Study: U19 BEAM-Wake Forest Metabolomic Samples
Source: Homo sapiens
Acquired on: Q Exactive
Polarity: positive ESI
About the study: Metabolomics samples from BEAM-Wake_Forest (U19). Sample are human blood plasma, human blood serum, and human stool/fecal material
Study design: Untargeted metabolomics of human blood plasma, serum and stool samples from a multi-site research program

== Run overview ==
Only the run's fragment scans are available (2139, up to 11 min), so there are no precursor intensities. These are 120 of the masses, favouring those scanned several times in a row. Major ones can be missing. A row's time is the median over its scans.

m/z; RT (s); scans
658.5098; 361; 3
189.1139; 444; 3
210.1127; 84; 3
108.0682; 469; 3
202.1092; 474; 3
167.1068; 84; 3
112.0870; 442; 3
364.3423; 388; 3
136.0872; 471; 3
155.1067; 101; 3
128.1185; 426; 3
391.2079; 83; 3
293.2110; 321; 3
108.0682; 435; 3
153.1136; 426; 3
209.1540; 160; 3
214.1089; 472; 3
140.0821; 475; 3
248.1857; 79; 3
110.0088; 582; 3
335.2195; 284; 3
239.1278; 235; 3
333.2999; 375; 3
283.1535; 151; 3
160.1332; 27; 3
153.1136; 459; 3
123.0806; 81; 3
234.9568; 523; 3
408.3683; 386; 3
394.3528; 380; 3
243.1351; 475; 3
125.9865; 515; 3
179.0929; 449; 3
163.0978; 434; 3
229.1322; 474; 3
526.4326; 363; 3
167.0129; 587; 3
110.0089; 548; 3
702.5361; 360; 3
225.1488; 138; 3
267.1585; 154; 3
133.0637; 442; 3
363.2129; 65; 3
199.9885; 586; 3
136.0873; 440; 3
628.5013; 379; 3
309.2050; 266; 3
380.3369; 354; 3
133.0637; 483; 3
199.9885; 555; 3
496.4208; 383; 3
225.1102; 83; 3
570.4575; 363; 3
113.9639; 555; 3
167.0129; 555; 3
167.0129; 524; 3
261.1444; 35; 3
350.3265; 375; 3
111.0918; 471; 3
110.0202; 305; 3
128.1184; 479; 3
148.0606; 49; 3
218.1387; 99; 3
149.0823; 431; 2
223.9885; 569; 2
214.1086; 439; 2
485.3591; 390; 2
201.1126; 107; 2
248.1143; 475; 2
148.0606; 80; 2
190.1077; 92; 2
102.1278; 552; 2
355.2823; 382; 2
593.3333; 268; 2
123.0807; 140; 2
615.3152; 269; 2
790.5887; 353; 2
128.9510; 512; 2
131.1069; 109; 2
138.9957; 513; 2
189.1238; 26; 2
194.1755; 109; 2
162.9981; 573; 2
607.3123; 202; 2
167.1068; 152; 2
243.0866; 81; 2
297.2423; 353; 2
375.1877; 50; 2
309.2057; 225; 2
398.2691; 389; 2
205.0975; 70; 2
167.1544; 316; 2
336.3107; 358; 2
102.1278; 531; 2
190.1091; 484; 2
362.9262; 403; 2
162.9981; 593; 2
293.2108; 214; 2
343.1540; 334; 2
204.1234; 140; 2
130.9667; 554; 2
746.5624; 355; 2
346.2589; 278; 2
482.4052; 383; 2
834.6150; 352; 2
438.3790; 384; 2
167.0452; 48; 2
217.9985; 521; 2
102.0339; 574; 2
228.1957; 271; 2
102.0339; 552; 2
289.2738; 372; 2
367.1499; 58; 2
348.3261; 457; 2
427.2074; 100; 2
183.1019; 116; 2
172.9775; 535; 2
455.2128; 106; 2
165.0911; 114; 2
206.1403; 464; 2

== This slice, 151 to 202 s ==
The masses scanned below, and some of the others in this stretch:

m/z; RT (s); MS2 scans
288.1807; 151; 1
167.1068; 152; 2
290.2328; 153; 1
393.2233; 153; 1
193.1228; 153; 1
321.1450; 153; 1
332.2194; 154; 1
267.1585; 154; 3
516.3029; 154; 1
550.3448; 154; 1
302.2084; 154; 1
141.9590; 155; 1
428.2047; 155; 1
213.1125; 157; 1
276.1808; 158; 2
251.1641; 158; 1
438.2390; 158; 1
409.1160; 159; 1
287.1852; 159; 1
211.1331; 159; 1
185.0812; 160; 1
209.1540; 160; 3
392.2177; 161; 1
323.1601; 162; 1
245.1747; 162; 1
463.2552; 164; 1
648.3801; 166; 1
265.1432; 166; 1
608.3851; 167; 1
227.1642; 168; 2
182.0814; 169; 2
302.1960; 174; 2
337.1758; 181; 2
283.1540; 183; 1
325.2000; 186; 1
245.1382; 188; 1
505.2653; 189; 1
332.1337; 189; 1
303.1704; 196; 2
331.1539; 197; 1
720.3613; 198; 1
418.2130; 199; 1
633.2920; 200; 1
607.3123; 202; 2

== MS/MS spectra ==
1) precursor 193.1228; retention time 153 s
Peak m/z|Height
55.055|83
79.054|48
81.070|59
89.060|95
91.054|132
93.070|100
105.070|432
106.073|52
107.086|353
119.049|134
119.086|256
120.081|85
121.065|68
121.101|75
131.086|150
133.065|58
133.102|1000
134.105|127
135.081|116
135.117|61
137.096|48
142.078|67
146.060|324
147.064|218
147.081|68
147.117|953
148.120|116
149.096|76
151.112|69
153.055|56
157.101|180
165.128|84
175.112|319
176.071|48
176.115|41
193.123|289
[M+H-H2O]+ of C12H18O3; probably Jasmonic acid, CCC=CCC1C(=O)CCC1CC(=O)O or a near isomer.
Ranked candidates for C12H18O3 [M+H-H2O]+: Jasmonic acid, CCC=CCC1C(=O)CCC1CC(=O)O (37%); something else (63%)
Annotated peaks: 193.123 = precursor; 175.112 = C12H15O+ loss of H2O; 165.128 = C11H17O+ loss of CO; 157.101 = C12H13+ loss of 2 H2O; 151.112 = C10H15O+ loss of C2H2O; 149.096 = C10H13O+ loss of C2H4O; 147.117 = C11H15+ loss of CH2O2; 147.081 = C10H11O+ loss of C2H6O; 137.096 = C9H13O+ loss of C3H4O; 135.117 = C10H15+ loss of C2H2O2; 135.081 = C9H11O+ loss of C3H6O; 133.102 = C10H13+ loss of C2H4O2; 133.065 = C9H9O+ loss of C3H8O; 131.086 = C10H11+ loss of C2H6O2; 121.101 = C9H13+ loss of C3H4O2; 121.065 = C8H9O+ loss of C4H8O; 119.086 = C9H11+ loss of C3H6O2; 119.049 = C8H7O+ loss of C4H10O; 107.086 = C8H11+ loss of C4H6O2; 105.070 = C8H9+ loss of C4H8O2; 93.070 = C7H9+ loss of C5H8O2; 91.054 = C7H7+ loss of C5H10O2; 81.070 = C6H9+ loss of C6H8O2; 79.054 = C6H7+ loss of C6H10O2; 55.055 = C4H7+ loss of C8H10O2

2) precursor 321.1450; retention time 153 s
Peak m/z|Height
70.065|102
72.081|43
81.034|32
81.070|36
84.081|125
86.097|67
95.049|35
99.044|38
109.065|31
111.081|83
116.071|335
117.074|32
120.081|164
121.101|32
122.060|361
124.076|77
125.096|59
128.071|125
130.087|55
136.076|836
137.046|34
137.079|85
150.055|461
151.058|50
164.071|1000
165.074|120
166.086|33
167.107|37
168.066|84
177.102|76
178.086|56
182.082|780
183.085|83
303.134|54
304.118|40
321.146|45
Ion formula probably C16H21N2O5+. This spectrum alone may not be enough to confirm it.
Annotated peaks: 321.146 = precursor; 303.134 = C16H19N2O4+ loss of H2O; 182.082 = C9H12NO3+ loss of C7H9NO2; 178.086 = C10H12NO2+ loss of C6H9NO3; 177.102 = C10H13N2O+ loss of C6H8O4; 168.066 = C8H10NO3+ loss of C8H11NO2; 164.071 = C9H10NO2+ loss of C7H11NO3; 150.055 = C8H8NO2+ loss of C8H13NO3; 136.076 = C8H10NO+ loss of C8H11NO4; 130.087 = C6H12NO2+ loss of C10H9NO3; 128.071 = C6H10NO2+ loss of C10H11NO3; 125.096 = C8H13O+ loss of C8H8N2O4; 124.076 = C7H10NO+ loss of C9H11NO4; 122.060 = C7H8NO+ loss of C9H13NO4; 120.081 = C8H10N+; 116.071 = C5H10NO2+; 111.081 = C7H11O+; 86.097 = C5H12N+; 84.081 = C5H10N+; 72.081 = C4H10N+; 70.065 = C4H8N+

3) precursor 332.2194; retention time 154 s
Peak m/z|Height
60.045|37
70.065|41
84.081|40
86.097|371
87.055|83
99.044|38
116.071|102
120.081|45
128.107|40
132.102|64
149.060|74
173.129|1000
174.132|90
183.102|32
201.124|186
C15H30N3O5+; most likely C15H29N3O5 as [M+H]+. No structure assigned. Class: Carboxylic acids and derivatives.
Ranked candidates for C15H29N3O5 [M+H]+: Ser-Ile-Ile, CCC(C)C(NC(=O)C(NC(=O)C(N)CO)C(C)CC)C(=O)O (16%); Ser-Ile-Leu, CCC(C)C(NC(=O)C(N)CO)C(=O)NC(CC(C)C)C(=O)O (10%); Ser-Leu-Leu, CC(C)CC(NC(=O)C(CC(C)C)NC(=O)C(N)CO)C(=O)O (4%); Ser-Leu-Ile, CCC(C)C(NC(=O)C(CC(C)C)NC(=O)C(N)CO)C(=O)O (4%); something else (66%)
Annotated peaks: 201.124 = C9H17N2O3+ loss of C6H13NO2; 173.129 = C8H17N2O2+ loss of C7H13NO3; 149.060 = C9H9O2+; 132.102 = C6H14NO2+; 120.081 = C8H10N+; 116.071 = C5H10NO2+; 87.055 = C3H7N2O+; 86.097 = C5H12N+; 84.081 = C5H10N+; 70.065 = C4H8N+

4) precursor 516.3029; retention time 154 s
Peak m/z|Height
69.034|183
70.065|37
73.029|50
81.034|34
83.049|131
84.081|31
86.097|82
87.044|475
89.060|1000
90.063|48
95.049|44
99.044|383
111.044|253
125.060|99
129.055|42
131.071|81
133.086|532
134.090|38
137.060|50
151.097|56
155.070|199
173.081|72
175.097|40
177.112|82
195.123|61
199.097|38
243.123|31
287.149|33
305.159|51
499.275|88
Ion formula probably C22H46NO12+.
Ranked candidates for C22H42O12 [M+NH4]+: OCCOCCOCCOCCOC1COC2C(OCCOCCOCCOCCO)COC12 (28%); O=C(CCCCC(=O)OCCOCCOCCOCCO)OCCOCCOCCOCCO (6%); OCCOCCOCCOCCOCCOC1COC2C(OCCOCCOCCO)COC12 (in silico) (3%); something else (63%)
Annotated peaks: 499.275 = C22H43O12+ loss of NH3; 195.123 = C8H19O5+; 177.112 = C8H17O4+; 175.097 = C8H15O4+; 173.081 = C8H13O4+; 155.070 = C8H11O3+; 151.097 = C6H15O4+; 137.060 = C8H9O2+; 133.086 = C6H13O3+; 131.071 = C6H11O3+; 129.055 = C6H9O3+; 125.060 = C7H9O2+; 111.044 = C6H7O2+; 99.044 = C5H7O2+; 95.049 = C6H7O+; 89.060 = C4H9O2+; 87.044 = C4H7O2+; 83.049 = C5H7O+; 73.029 = C3H5O2+; 69.034 = C4H5O+

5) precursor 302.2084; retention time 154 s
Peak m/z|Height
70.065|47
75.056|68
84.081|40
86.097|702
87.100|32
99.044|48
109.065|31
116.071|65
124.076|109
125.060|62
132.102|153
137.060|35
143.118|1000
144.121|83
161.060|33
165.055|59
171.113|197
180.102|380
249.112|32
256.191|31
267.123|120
Ion formula probably C14H28N3O4+.
Annotated peaks: 171.113 = C8H15N2O2+ loss of C6H13NO2; 165.055 = C9H9O3+; 143.118 = C7H15N2O+ loss of C7H13NO3; 132.102 = C6H14NO2+ loss of C8H14N2O2; 125.060 = C7H9O2+ loss of C7H19N3O2; 124.076 = C7H10NO+ loss of C7H18N2O3; 116.071 = C5H10NO2+ loss of C9H18N2O2; 99.044 = C5H7O2+; 86.097 = C5H12N+; 75.056 = C2H7N2O+; 70.065 = C4H8N+

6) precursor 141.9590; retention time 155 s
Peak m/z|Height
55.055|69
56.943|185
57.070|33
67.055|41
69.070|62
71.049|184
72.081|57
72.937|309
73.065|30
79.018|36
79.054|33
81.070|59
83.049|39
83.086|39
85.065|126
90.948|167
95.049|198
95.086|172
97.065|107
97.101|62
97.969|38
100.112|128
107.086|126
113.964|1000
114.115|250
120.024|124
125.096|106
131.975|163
Reads as iron adduct ion (FeC3H4NO2+).

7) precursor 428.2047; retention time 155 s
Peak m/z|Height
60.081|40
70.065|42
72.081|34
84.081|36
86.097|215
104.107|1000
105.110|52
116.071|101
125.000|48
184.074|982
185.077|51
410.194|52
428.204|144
Likely the lipid LPC 9:1;O2 (C17H34NO9P, [M+H]+).
Annotated peaks: 428.204 = precursor; 410.194 = C17H33NO8P+ loss of H2O; 184.074 = C5H15NO4P+; 125.000 = C2H6O4P+; 116.071 = C5H10NO2+; 104.107 = C5H14NO+; 86.097 = C5H12N+; 70.065 = C4H8N+; 60.081 = C3H10N+

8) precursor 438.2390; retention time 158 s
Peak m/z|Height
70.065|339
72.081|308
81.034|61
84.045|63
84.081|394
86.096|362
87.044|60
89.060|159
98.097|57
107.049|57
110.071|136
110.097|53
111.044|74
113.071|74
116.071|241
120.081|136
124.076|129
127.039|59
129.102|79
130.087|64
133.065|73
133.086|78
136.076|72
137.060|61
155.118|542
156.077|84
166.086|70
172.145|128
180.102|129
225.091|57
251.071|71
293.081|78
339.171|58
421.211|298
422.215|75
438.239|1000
C25H32N3O4+; most likely C25H31N3O4 as [M+H]+. No structure assigned.
Ranked candidates for C25H31N3O4 [M+H]+: Lunarine, O=C1CCC23C=CC(=O)NCCCCNCCCNC(=O)C=Cc4ccc(c2c4)OC3C1 (24%); something else (76%)
Annotated peaks: 438.239 = precursor; 421.211 = C25H29N2O4+ loss of NH3; 339.171 = C20H23N2O3+ loss of C5H9NO; 293.081 = C18H13O4+ loss of C7H19N3; 251.071 = C16H11O3+ loss of C9H21N3O; 225.091 = C15H13O2+; 180.102 = C10H14NO2+; 172.145 = C8H18N3O+; 166.086 = C9H12NO2+; 156.077 = C6H10N3O2+; 155.118 = C8H15N2O+; 137.060 = C8H9O2+; 136.076 = C8H10NO+; 133.065 = C9H9O+; 130.087 = C6H12NO2+; 129.102 = C6H13N2O+; 127.039 = C6H7O3+; 124.076 = C7H10NO+; 120.081 = C8H10N+; 116.071 = C5H10NO2+; 113.071 = C5H9N2O+; 111.044 = C6H7O2+; 110.097 = C7H12N+; 110.071 = C5H8N3+; 107.049 = C7H7O+; 98.097 = C6H12N+; 87.044 = C4H7O2+; 86.096 = C5H12N+; 84.081 = C5H10N+; 84.045 = C4H6NO+; 81.034 = C5H5O+; 72.081 = C4H10N+; 70.065 = C4H8N+

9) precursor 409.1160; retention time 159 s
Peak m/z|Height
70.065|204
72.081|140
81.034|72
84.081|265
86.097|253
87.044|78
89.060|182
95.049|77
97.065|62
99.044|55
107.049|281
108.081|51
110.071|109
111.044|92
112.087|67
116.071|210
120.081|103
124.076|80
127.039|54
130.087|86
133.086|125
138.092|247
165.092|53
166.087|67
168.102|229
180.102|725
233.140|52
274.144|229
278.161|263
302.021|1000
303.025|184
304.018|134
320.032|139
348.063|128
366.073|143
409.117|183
By mass alone: 166.087 C9H12NO2+, 165.092 C10H13O2+, 138.092 C8H12NO+, 133.086 C6H13O3+, 130.087 C6H12NO2+, 127.039 C6H7O3+, 124.076 C7H10NO+, 120.081 C8H10N+, 116.071 C5H10NO2+, 112.087 C5H10N3+, 111.044 C6H7O2+, 110.071 C5H8N3+, 108.081 C7H10N+, 107.049 C7H7O+, 99.044 C5H7O2+, 97.065 C6H9O+, 95.049 C6H7O+, 89.060 C4H9O2+, 87.044 C4H7O2+, 86.097 C5H12N+, 84.081 C5H10N+, 81.034 C5H5O+, 72.081 C4H10N+, 70.065 C4H8N+. Commonly read as 89.060 (polyethylene glycol unit), 86.097 (leucine or isoleucine immonium), 84.081 (lysine or pipecolate immonium), though other structures fit. Formula: undetermined. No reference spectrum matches.

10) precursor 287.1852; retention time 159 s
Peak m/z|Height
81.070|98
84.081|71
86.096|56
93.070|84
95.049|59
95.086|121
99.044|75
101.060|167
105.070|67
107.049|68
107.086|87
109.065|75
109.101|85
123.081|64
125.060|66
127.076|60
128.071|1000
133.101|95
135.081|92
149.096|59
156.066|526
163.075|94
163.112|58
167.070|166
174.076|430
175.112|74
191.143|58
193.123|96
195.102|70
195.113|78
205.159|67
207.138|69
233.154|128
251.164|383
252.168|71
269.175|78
Ion formula probably C15H27O5+. Another ion of the same compound would help confirm this. Some main peaks are unassigned, so the spectrum may be mixed.

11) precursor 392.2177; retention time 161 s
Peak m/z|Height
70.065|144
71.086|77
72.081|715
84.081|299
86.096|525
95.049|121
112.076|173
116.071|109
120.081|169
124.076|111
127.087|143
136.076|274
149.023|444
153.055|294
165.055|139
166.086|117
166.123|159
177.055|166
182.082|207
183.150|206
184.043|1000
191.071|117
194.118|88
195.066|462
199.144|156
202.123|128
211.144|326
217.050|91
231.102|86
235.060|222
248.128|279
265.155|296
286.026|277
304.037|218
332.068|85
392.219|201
By mass alone: 166.123 C10H16NO+, 166.086 C9H12NO2+, 153.055 C8H9O3+, 136.076 C8H10NO+, 127.087 C6H11N2O+, 124.076 C7H10NO+, 120.081 C8H10N+, 116.071 C5H10NO2+, 112.076 C6H10NO+, 95.049 C6H7O+, 86.096 C5H12N+, 84.081 C5H10N+, 72.081 C4H10N+, 71.086 C5H11+, 70.065 C4H8N+. Commonly read as 136.076 (tyrosine immonium), 120.081 (phenylalanine immonium), 86.096 (leucine or isoleucine immonium), though other structures fit. Formula: undetermined. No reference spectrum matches.

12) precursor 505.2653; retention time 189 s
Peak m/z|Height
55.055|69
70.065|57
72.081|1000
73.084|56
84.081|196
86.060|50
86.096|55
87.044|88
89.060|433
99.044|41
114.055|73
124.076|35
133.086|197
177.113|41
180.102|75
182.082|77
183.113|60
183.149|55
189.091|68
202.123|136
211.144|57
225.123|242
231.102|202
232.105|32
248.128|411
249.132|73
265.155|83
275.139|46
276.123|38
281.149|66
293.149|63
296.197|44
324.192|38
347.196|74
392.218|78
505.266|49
C25H37N4O7+; most likely C25H36N4O7 as [M+H]+. No structure assigned.
Ranked candidates for C25H36N4O7 [M+H]+: CC(=O)NC(C)C(=O)NC1C(=O)NC(C(C)C)C(=O)NC(C(=O)O)Cc2ccc(cc2)OC1C(C)C (in silico) (15%); something else (85%)
Annotated peaks: 505.266 = precursor; 392.218 = C20H30N3O5+ loss of C5H7NO2; 347.196 = C19H27N2O4+ loss of C6H10N2O3; 296.197 = C15H26N3O3+; 293.149 = C15H21N2O4+; 281.149 = C14H21N2O4+; 275.139 = C15H19N2O3+; 265.155 = C14H21N2O3+; 248.128 = C14H18NO3+; 231.102 = C14H15O3+; 225.123 = C11H17N2O3+; 211.144 = C11H19N2O2+; 202.123 = C13H16NO+; 189.091 = C12H13O2+; 183.149 = C10H19N2O+; 183.113 = C9H15N2O2+; 182.082 = C9H12NO3+; 180.102 = C10H14NO2+; 114.055 = C5H8NO2+; 99.044 = C5H7O2+; 87.044 = C4H7O2+; 86.096 = C5H12N+; 86.060 = C4H8NO+; 84.081 = C5H10N+; 72.081 = C4H10N+; 70.065 = C4H8N+; 55.055 = C4H7+

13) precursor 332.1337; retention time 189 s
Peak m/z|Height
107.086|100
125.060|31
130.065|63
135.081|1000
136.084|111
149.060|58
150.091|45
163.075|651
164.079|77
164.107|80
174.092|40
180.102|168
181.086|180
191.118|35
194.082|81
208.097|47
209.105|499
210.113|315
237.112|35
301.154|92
Ion formula C14H22NO8+; adduct and structure open. This scan alone may not settle the call.
Annotated peaks: 210.113 = C11H16NO3+ loss of C3H6O5; 209.105 = C11H15NO3+•; 208.097 = C11H14NO3+ loss of C3H8O5; 194.082 = C10H12NO3+ loss of C4H10O5; 181.086 = C10H13O3+ loss of C4H9NO5; 180.102 = C10H14NO2+ loss of C4H8O6; 164.107 = C10H14NO+ loss of C4H8O7; 163.075 = C10H11O2+ loss of C4H11NO6; 150.091 = C9H12NO+ loss of C5H10O7; 149.060 = C9H9O2+ loss of C5H13NO6; 135.081 = C9H11O+ loss of C5H11NO7; 107.086 = C8H11+

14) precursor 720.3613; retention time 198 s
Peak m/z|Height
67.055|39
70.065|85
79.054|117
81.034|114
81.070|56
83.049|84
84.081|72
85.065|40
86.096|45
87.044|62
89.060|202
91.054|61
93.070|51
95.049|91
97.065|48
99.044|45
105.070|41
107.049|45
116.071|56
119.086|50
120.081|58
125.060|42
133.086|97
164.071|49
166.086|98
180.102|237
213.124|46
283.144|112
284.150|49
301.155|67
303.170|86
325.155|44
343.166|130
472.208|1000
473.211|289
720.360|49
By mass alone: 133.086 C6H13O3+, 120.081 C8H10N+, 119.086 C9H11+, 116.071 C5H10NO2+, 95.049 C6H7O+, 93.070 C7H9+, 91.054 C7H7+, 89.060 C4H9O2+, 87.044 C4H7O2+, 84.081 C5H10N+, 83.049 C5H7O+, 81.070 C6H9+, 81.034 C5H5O+, 79.054 C6H7+, 70.065 C4H8N+. Commonly read as 89.060 (polyethylene glycol unit), though other structures fit. Formula: undetermined. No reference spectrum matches.

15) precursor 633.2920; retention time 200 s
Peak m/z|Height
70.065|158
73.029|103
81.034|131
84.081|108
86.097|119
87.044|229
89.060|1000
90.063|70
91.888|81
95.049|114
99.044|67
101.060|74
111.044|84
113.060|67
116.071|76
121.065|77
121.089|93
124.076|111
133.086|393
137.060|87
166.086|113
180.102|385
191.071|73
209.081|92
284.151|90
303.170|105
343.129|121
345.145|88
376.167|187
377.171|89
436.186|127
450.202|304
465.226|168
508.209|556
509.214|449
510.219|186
Ion formula probably C34H41N4O8+. This spectrum alone may not be enough to confirm it.
Annotated peaks: 508.209 = C27H30N3O7+ loss of C7H11NO; 465.226 = C26H31N3O5+•; 450.202 = C25H28N3O5+ loss of C9H13NO3; 436.186 = C24H26N3O5+ loss of C10H15NO3; 376.167 = C22H22N3O3+; 345.145 = C18H21N2O5+; 343.129 = C18H19N2O5+; 303.170 = C17H23N2O3+; 209.081 = C11H13O4+; 191.071 = C11H11O3+; 180.102 = C10H14NO2+; 166.086 = C9H12NO2+; 137.060 = C8H9O2+; 124.076 = C7H10NO+; 121.065 = C8H9O+; 116.071 = C5H10NO2+; 113.060 = C6H9O2+; 111.044 = C6H7O2+; 101.060 = C5H9O2+; 99.044 = C5H7O2+; 95.049 = C6H7O+; 87.044 = C4H7O2+; 86.097 = C5H12N+; 84.081 = C5H10N+; 81.034 = C5H5O+; 73.029 = C3H5O2+; 70.065 = C4H8N+

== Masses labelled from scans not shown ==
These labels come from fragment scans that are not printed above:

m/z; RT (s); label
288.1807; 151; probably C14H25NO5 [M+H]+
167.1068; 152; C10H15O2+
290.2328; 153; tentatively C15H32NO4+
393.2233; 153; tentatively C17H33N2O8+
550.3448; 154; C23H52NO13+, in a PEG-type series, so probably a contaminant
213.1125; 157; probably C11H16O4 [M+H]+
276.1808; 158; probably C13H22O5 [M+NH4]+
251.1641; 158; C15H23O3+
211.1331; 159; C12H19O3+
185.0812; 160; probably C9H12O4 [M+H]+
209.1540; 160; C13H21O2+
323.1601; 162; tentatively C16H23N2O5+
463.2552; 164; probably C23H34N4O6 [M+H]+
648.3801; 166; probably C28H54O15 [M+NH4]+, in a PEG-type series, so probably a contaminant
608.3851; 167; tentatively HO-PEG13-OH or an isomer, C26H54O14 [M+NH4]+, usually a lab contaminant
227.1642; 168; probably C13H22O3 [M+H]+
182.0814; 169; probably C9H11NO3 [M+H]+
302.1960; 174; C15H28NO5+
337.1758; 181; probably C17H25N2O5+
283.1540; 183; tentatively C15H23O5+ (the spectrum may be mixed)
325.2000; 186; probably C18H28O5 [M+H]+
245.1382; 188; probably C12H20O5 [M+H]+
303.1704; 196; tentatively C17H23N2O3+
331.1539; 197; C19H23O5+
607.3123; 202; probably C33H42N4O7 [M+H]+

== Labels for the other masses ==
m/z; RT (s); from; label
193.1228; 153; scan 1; likely Jasmonic acid or an isomer, C12H18O3 [M+H-H2O]+
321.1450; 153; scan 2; tentatively C16H21N2O5+
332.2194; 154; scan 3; probably C15H29N3O5 [M+H]+
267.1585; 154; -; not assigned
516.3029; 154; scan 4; tentatively C22H46NO12+, in a PEG-type series, so probably a contaminant
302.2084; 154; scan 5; tentatively C14H28N3O4+
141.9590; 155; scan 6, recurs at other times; probably an iron adduct ion (perhaps background, or a peak's tail)
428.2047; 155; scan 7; likely LPC 9:1;O2, C17H34NO9P [M+H]+
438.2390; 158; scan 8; probably C25H31N3O4 [M+H]+
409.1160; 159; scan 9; not assigned
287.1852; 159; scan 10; tentatively C15H27O5+ (the spectrum may be mixed)
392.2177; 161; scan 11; not assigned
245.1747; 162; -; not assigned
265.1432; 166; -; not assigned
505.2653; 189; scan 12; probably C25H36N4O7 [M+H]+
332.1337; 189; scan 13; probably C14H22NO8+
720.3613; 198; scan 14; not assigned
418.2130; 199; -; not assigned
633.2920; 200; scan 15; tentatively C34H41N4O8+